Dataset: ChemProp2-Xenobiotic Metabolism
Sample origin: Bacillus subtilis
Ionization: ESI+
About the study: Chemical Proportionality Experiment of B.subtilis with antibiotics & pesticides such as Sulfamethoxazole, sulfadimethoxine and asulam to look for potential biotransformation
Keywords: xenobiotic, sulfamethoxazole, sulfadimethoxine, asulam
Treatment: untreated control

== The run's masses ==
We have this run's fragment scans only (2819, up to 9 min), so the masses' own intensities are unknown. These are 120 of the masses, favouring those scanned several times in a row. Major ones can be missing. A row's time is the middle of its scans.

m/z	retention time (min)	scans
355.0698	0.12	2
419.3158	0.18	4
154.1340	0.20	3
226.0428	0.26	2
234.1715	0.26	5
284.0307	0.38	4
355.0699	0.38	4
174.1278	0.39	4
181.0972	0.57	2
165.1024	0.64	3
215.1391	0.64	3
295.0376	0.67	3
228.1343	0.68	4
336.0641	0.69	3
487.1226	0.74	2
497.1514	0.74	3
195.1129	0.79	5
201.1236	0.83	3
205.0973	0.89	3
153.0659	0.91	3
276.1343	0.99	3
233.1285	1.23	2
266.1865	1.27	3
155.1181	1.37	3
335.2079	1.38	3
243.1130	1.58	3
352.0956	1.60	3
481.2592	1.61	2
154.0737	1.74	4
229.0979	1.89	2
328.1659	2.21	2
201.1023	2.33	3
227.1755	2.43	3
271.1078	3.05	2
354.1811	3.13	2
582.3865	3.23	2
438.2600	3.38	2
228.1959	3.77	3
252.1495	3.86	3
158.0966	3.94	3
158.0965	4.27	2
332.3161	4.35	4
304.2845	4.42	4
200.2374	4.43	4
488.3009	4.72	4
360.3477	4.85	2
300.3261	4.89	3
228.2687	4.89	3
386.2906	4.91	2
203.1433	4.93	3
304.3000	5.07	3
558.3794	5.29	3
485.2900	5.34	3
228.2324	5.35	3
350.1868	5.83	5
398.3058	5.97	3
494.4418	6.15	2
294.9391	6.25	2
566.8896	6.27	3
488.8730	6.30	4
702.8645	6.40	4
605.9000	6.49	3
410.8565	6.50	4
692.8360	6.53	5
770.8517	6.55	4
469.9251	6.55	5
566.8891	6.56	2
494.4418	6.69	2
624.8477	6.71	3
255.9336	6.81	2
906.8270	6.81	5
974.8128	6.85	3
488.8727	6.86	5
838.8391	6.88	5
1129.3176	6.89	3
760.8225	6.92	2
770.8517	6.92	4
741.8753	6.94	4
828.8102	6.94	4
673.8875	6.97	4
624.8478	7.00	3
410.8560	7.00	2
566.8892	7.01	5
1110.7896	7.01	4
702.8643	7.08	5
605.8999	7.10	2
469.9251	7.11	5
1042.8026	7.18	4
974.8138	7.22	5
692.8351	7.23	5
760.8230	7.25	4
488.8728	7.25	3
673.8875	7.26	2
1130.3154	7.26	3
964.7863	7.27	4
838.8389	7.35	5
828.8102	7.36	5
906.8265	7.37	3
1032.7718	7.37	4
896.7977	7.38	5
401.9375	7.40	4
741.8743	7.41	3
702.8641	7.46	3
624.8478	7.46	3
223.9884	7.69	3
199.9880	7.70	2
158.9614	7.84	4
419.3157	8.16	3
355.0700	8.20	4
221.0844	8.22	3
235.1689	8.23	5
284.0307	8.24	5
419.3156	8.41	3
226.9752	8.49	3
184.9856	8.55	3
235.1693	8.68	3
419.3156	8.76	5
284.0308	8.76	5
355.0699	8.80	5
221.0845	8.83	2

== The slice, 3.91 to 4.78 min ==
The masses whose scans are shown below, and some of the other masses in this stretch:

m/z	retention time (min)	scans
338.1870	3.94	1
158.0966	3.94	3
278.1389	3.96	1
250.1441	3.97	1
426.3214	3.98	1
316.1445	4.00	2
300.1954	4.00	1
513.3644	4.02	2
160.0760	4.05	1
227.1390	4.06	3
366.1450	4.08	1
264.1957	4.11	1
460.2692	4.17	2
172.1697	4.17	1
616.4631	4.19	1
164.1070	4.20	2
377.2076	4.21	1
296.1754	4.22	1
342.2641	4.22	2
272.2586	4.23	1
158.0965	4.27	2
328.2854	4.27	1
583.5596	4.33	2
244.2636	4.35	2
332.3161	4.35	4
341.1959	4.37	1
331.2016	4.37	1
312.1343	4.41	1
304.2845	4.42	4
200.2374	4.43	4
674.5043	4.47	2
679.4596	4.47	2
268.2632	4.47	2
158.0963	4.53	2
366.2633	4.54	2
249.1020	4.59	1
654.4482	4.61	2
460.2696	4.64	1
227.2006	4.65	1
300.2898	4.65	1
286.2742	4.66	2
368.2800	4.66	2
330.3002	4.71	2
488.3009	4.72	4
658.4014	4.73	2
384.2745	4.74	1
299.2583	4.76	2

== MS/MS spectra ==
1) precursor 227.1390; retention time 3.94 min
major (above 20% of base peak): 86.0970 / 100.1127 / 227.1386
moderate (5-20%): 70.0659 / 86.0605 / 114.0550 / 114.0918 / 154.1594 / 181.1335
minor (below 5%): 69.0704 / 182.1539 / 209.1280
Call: C11H19N2O3+; most likely C11H18N2O3 as [M+H]+. No structure assigned. (p = 0.83).
Possible structures for C11H18N2O3 [M+H]+ (probability):
cyclo(L-Leu-L-4-Hyp), CC(C)CC1NC(=O)C2CC(O)CN2C1=O (15%)
CC(C)CC1NC(=O)C2C(O)CCN2C1=O (11%)
CCC(C)C1NC(=O)C2CC(O)CN2C1=O (6%)
CCC(C)C1NC(=O)C2C(O)CCN2C1=O (4%)
CC(C)CC1N=C(O)C2CCC(O)N2C1=O (3%)
not listed (61%)
Assigned peaks:
69.0704 = C5H9+
70.0659 = C4H8N+
86.0605 = C4H8NO+
86.0970 = C5H12N+
100.1127 = C6H14N+
114.0550 = C5H8NO2+
114.0918 = C6H12NO+
181.1335 = C10H17N2O+
209.1280 = C11H17N2O2+
227.1386 = C11H19N2O3+ (precursor)

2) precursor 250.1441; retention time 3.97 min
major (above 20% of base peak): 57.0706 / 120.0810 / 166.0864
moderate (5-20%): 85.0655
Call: The ion is C14H20NO3+. (p = 1.00).
Assigned peaks:
57.0706 = C4H9+
85.0655 = C5H9O+
120.0810 = C8H10N+
166.0864 = C9H12NO2+

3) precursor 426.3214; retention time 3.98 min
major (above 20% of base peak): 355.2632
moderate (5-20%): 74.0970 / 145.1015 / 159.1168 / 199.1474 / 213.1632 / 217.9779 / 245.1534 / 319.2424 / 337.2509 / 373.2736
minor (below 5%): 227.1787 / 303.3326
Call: [M+NH4]+ of C24H40O5; best candidate, uncertain: cholic acid, CC(CCC(=O)O)C1CCC2C3C(O)CC4CC(O)CCC4(C)C3CC(O)C12C. (p = 0.60).
Possible structures for C24H40O5 [M+NH4]+ (probability):
cholic acid, CC(CCC(=O)O)C1CCC2C3C(O)CC4CC(O)CCC4(C)C3CC(O)C12C (60%)
avicholic acid, CC(CCC(=O)O)C1C(O)CC2C3C(O)CC4CC(O)CCC4(C)C3CCC21C (4%)
not listed (36%)
Assigned peaks:
145.1015 = C11H13+
159.1168 = C12H15+
355.2632 = C24H35O2+
373.2736 = C24H37O3+

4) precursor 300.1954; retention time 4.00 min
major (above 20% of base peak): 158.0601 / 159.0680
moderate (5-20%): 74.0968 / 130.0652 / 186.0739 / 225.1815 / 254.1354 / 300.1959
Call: The ion is C19H26NO2+. (p = 0.99).
Assigned peaks:
74.0968 = C4H12N+
130.0652 = C9H8N+
158.0601 = C10H8NO+
159.0680 = C10H9NO+•
300.1959 = C19H26NO2+ (precursor)

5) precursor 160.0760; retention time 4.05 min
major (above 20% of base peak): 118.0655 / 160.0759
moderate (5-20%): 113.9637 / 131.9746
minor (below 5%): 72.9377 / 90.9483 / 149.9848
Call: C10H10NO+; most likely C10H9NO as [M+H]+. No structure assigned. (p = 0.96). Likely class: Indoles and derivatives.
Possible structures for C10H9NO [M+H]+ (probability):
3-Acetylindole, CC(=O)c1c[nH]c2ccccc12 (15%)
Indole-3-acetaldehyde, O=CCc1c[nH]c2ccccc12 (7%)
not listed (78%)
Assigned peaks:
118.0655 = C8H8N+
160.0759 = C10H10NO+ (precursor)

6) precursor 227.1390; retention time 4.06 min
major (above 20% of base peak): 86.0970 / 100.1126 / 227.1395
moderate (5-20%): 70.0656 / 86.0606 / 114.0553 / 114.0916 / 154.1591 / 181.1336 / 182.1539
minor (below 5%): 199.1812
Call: C11H19N2O3+; most likely C11H18N2O3 as [M+H]+. No structure assigned. (p = 0.83).
Possible structures for C11H18N2O3 [M+H]+ (probability):
cyclo(L-Leu-L-4-Hyp), CC(C)CC1NC(=O)C2CC(O)CN2C1=O (15%)
CC(C)CC1NC(=O)C2C(O)CCN2C1=O (11%)
CCC(C)C1NC(=O)C2CC(O)CN2C1=O (6%)
CCC(C)C1NC(=O)C2C(O)CCN2C1=O (4%)
CC(C)CC1N=C(O)C2CCC(O)N2C1=O (3%)
not listed (61%)
Assigned peaks:
70.0656 = C4H8N+
86.0606 = C4H8NO+
86.0970 = C5H12N+
100.1126 = C6H14N+
114.0553 = C5H8NO2+
114.0916 = C6H12NO+
181.1336 = C10H17N2O+
227.1395 = C11H19N2O3+ (precursor)

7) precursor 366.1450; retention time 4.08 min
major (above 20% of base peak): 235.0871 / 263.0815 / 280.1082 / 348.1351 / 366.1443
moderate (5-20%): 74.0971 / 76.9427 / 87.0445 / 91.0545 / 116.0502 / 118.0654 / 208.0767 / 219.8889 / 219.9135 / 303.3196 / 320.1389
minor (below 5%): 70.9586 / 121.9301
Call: C20H20N3O4+; most likely C20H19N3O4 as [M+H]+. No structure assigned. (p = 0.90).
Assigned peaks:
74.0971 = C4H12N+
87.0445 = C4H7O2+
91.0545 = C7H7+
116.0502 = C8H6N+
118.0654 = C8H8N+
208.0767 = C14H10NO+
235.0871 = C15H11N2O+
263.0815 = C16H11N2O2+
280.1082 = C16H14N3O2+
348.1351 = C20H18N3O3+
366.1443 = C20H20N3O4+ (precursor)

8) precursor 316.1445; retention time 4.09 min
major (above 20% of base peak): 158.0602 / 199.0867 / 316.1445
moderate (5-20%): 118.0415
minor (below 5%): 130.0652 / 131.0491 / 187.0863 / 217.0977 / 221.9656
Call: C20H18N3O+; most likely C20H17N3O as [M+H]+. No structure assigned. (p = 0.89).
Assigned peaks:
118.0415 = C8H6O+•
130.0652 = C9H8N+
131.0491 = C9H7O+
158.0602 = C10H8NO+
187.0863 = C11H11N2O+
199.0867 = C12H11N2O+
316.1445 = C20H18N3O+ (precursor)

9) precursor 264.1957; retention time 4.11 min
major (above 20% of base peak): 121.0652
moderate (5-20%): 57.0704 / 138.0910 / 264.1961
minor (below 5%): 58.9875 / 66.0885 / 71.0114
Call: [M+H]+ of C16H25NO2: N-[2-(4-hydroxyphenyl)ethyl]octanamide, CCCCCCCC(=O)NCCc1ccc(O)cc1. (p = 0.91).
Possible structures for C16H25NO2 [M+H]+ (probability):
N-[2-(4-hydroxyphenyl)ethyl]octanamide, CCCCCCCC(=O)NCCc1ccc(O)cc1 (91%)
not listed (9%)
Assigned peaks:
57.0704 = C4H9+ (*CCCC)
121.0652 = C8H9O+
138.0910 = C8H12NO+
264.1961 = C16H26NO2+ (precursor)

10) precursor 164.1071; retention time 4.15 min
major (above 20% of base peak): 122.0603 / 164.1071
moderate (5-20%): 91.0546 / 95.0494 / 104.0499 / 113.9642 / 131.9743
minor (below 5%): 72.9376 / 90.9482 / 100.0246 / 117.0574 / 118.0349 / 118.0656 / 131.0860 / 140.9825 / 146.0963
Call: C10H14NO+; most likely C10H13NO as [M+H]+. No structure assigned. (p = 0.99).
Assigned peaks:
91.0546 = C7H7+
95.0494 = C6H7O+
104.0499 = C7H6N+
118.0656 = C8H8N+
122.0603 = C7H8NO+
146.0963 = C10H12N+
164.1071 = C10H14NO+ (precursor)

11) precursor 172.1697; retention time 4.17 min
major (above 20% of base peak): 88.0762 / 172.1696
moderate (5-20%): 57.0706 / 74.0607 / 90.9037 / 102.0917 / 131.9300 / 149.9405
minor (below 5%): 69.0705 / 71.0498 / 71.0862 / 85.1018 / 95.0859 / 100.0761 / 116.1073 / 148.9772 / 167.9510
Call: C10H22NO+; most likely C10H21NO as [M+H]+. No structure assigned. (p = 0.99).
Possible structures for C10H21NO [M+H]+ (probability):
Decanamide, CCCCCCCCCC(N)=O (49%)
not listed (51%)
Assigned peaks:
57.0706 = C4H9+
69.0705 = C5H9+
71.0498 = C4H7O+
71.0862 = C5H11+
74.0607 = C3H8NO+
85.1018 = C6H13+
88.0762 = C4H10NO+
95.0859 = C7H11+
100.0761 = C5H10NO+
102.0917 = C5H12NO+
116.1073 = C6H14NO+
172.1696 = C10H22NO+ (precursor)

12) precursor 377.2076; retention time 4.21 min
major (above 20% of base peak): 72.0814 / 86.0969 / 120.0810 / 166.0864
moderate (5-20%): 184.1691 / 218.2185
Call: C20H29N2O5+; most likely C20H28N2O5 as [M+H]+. No structure assigned. (p = 0.98).
Assigned peaks:
72.0814 = C4H10N+
86.0969 = C5H12N+
120.0810 = C8H10N+
166.0864 = C9H12NO2+
184.1691 = C11H22NO+

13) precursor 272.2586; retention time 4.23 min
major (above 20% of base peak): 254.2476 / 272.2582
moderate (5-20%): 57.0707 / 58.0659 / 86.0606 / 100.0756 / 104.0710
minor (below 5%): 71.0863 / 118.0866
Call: C16H34NO2+; most likely C16H33NO2 as [M+H]+. No structure assigned. (p = 0.79).
Possible structures for C16H33NO2 [M+H]+ (probability):
CCCCCCCCCCCCN1CCOC(O)C1 (in silico) (11%)
not listed (89%)
Assigned peaks:
57.0707 = C4H9+
58.0659 = C3H8N+
71.0863 = C5H11+
86.0606 = C4H8NO+
100.0756 = C5H10NO+
104.0710 = C4H10NO2+
118.0866 = C5H12NO2+
254.2476 = C16H32NO+
272.2582 = C16H34NO2+ (precursor)

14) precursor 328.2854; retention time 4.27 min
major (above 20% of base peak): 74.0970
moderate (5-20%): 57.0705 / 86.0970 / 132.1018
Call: C19H38NO3+; most likely C19H37NO3 as [M+H]+. No structure assigned. (p = 0.94).
Assigned peaks:
57.0705 = C4H9+
74.0970 = C4H12N+
86.0970 = C5H12N+
132.1018 = C6H14NO2+

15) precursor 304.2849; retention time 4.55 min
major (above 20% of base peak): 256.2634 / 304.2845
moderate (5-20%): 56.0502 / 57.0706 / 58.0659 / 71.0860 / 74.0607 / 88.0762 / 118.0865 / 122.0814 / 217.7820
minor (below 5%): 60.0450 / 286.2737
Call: [M+H]+ of C17H37NO3; a weak lead is N,N-bis(2-hydroxyethyl)tridecan-1-amine oxide, CCCCCCCCCCCCC[N+]([O-])(CCO)CCO or something close to it. (p = 0.56).
Assigned peaks:
56.0502 = C3H6N+
57.0706 = C4H9+
58.0659 = C3H8N+
60.0450 = C2H6NO+
71.0860 = C5H11+
74.0607 = C3H8NO+
88.0762 = C4H10NO+
118.0865 = C5H12NO2+
122.0814 = C4H12NO3+
256.2634 = C16H34NO+
286.2737 = C17H36NO2+
304.2845 = C17H38NO3+ (precursor)

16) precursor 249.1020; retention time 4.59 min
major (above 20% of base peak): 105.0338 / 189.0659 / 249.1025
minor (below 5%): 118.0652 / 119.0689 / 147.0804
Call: Unassigned.

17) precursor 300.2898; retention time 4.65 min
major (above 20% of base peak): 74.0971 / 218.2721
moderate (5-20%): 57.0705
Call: C18H38NO2+; most likely C18H37NO2 as [M+H]+. No structure assigned. (p = 0.71).
Assigned peaks:
57.0705 = C4H9+
74.0971 = C4H12N+

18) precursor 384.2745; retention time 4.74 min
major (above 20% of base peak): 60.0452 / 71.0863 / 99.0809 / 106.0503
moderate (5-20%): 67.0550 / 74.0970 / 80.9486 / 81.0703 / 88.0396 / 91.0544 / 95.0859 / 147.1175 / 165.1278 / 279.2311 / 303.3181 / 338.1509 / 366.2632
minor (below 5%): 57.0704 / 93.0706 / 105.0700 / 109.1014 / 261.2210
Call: C21H38NO5+; most likely C21H37NO5 as [M+H]+. No structure assigned. (p = 0.98).
Assigned peaks:
57.0704 = C4H9+
60.0452 = C2H6NO+
67.0550 = C5H7+
71.0863 = C5H11+
74.0970 = C4H12N+
81.0703 = C6H9+
88.0396 = C3H6NO2+
91.0544 = C7H7+
93.0706 = C7H9+
95.0859 = C7H11+
99.0809 = C6H11O+
105.0700 = C8H9+
106.0503 = C3H8NO3+
109.1014 = C8H13+
147.1175 = C11H15+
165.1278 = C11H17O+
261.2210 = C18H29O+

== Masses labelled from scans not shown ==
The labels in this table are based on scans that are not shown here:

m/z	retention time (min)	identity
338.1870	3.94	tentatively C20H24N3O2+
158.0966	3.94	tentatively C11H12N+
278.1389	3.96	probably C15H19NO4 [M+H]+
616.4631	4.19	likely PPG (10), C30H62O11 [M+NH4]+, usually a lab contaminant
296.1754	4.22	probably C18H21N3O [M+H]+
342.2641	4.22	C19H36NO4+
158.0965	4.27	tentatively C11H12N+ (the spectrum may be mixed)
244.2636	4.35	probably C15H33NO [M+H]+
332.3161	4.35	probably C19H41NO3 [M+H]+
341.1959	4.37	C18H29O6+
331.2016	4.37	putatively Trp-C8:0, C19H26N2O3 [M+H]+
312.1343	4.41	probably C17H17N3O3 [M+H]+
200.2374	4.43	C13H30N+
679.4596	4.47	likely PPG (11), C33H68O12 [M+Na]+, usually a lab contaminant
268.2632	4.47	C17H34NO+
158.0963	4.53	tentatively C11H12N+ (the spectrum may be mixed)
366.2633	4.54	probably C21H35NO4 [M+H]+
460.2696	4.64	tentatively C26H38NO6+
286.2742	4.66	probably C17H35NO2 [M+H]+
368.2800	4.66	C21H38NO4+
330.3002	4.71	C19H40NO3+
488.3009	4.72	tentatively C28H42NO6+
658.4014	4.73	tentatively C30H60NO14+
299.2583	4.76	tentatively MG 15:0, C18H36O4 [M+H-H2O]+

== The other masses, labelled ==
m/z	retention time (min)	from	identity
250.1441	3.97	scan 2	C14H20NO3+
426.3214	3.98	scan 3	tentatively cholic acid, C24H40O5 [M+NH4]+
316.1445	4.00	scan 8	probably C20H17N3O [M+H]+
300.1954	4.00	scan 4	C19H26NO2+
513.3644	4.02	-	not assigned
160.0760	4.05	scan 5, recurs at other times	probably C10H9NO [M+H]+ (perhaps background, or a peak's tail)
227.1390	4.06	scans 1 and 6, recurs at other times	probably C11H18N2O3 [M+H]+ (perhaps background, or a peak's tail)
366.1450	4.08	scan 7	probably C20H19N3O4 [M+H]+
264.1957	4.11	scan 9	N-[2-(4-hydroxyphenyl)ethyl]octanamide, C16H25NO2 [M+H]+
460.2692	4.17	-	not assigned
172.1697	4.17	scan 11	probably C10H21NO [M+H]+
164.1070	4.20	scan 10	probably C10H13NO [M+H]+
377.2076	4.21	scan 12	probably C20H28N2O5 [M+H]+
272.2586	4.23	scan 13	probably C16H33NO2 [M+H]+
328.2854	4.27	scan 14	probably C19H37NO3 [M+H]+
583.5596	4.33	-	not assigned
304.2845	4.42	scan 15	tentatively N,N-bis(2-hydroxyethyl)tridecan-1-amine oxide or an isomer, C17H37NO3 [M+H]+, usually a lab contaminant
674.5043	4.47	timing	probably [M+NH4]+ of the molecule that gives 679.4596 (likely PPG (11)), usually a lab contaminant
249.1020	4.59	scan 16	not assigned
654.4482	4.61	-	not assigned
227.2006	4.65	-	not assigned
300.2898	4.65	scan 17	probably C18H37NO2 [M+H]+
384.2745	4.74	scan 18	probably C21H37NO5 [M+H]+

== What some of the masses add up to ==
- At 4.47 min, 2 masses probably come from one molecule, likely PPG (11) (C33H68O12), usually a lab contaminant: 679.4596 [M+Na]+ and 674.5043 [M+NH4]+.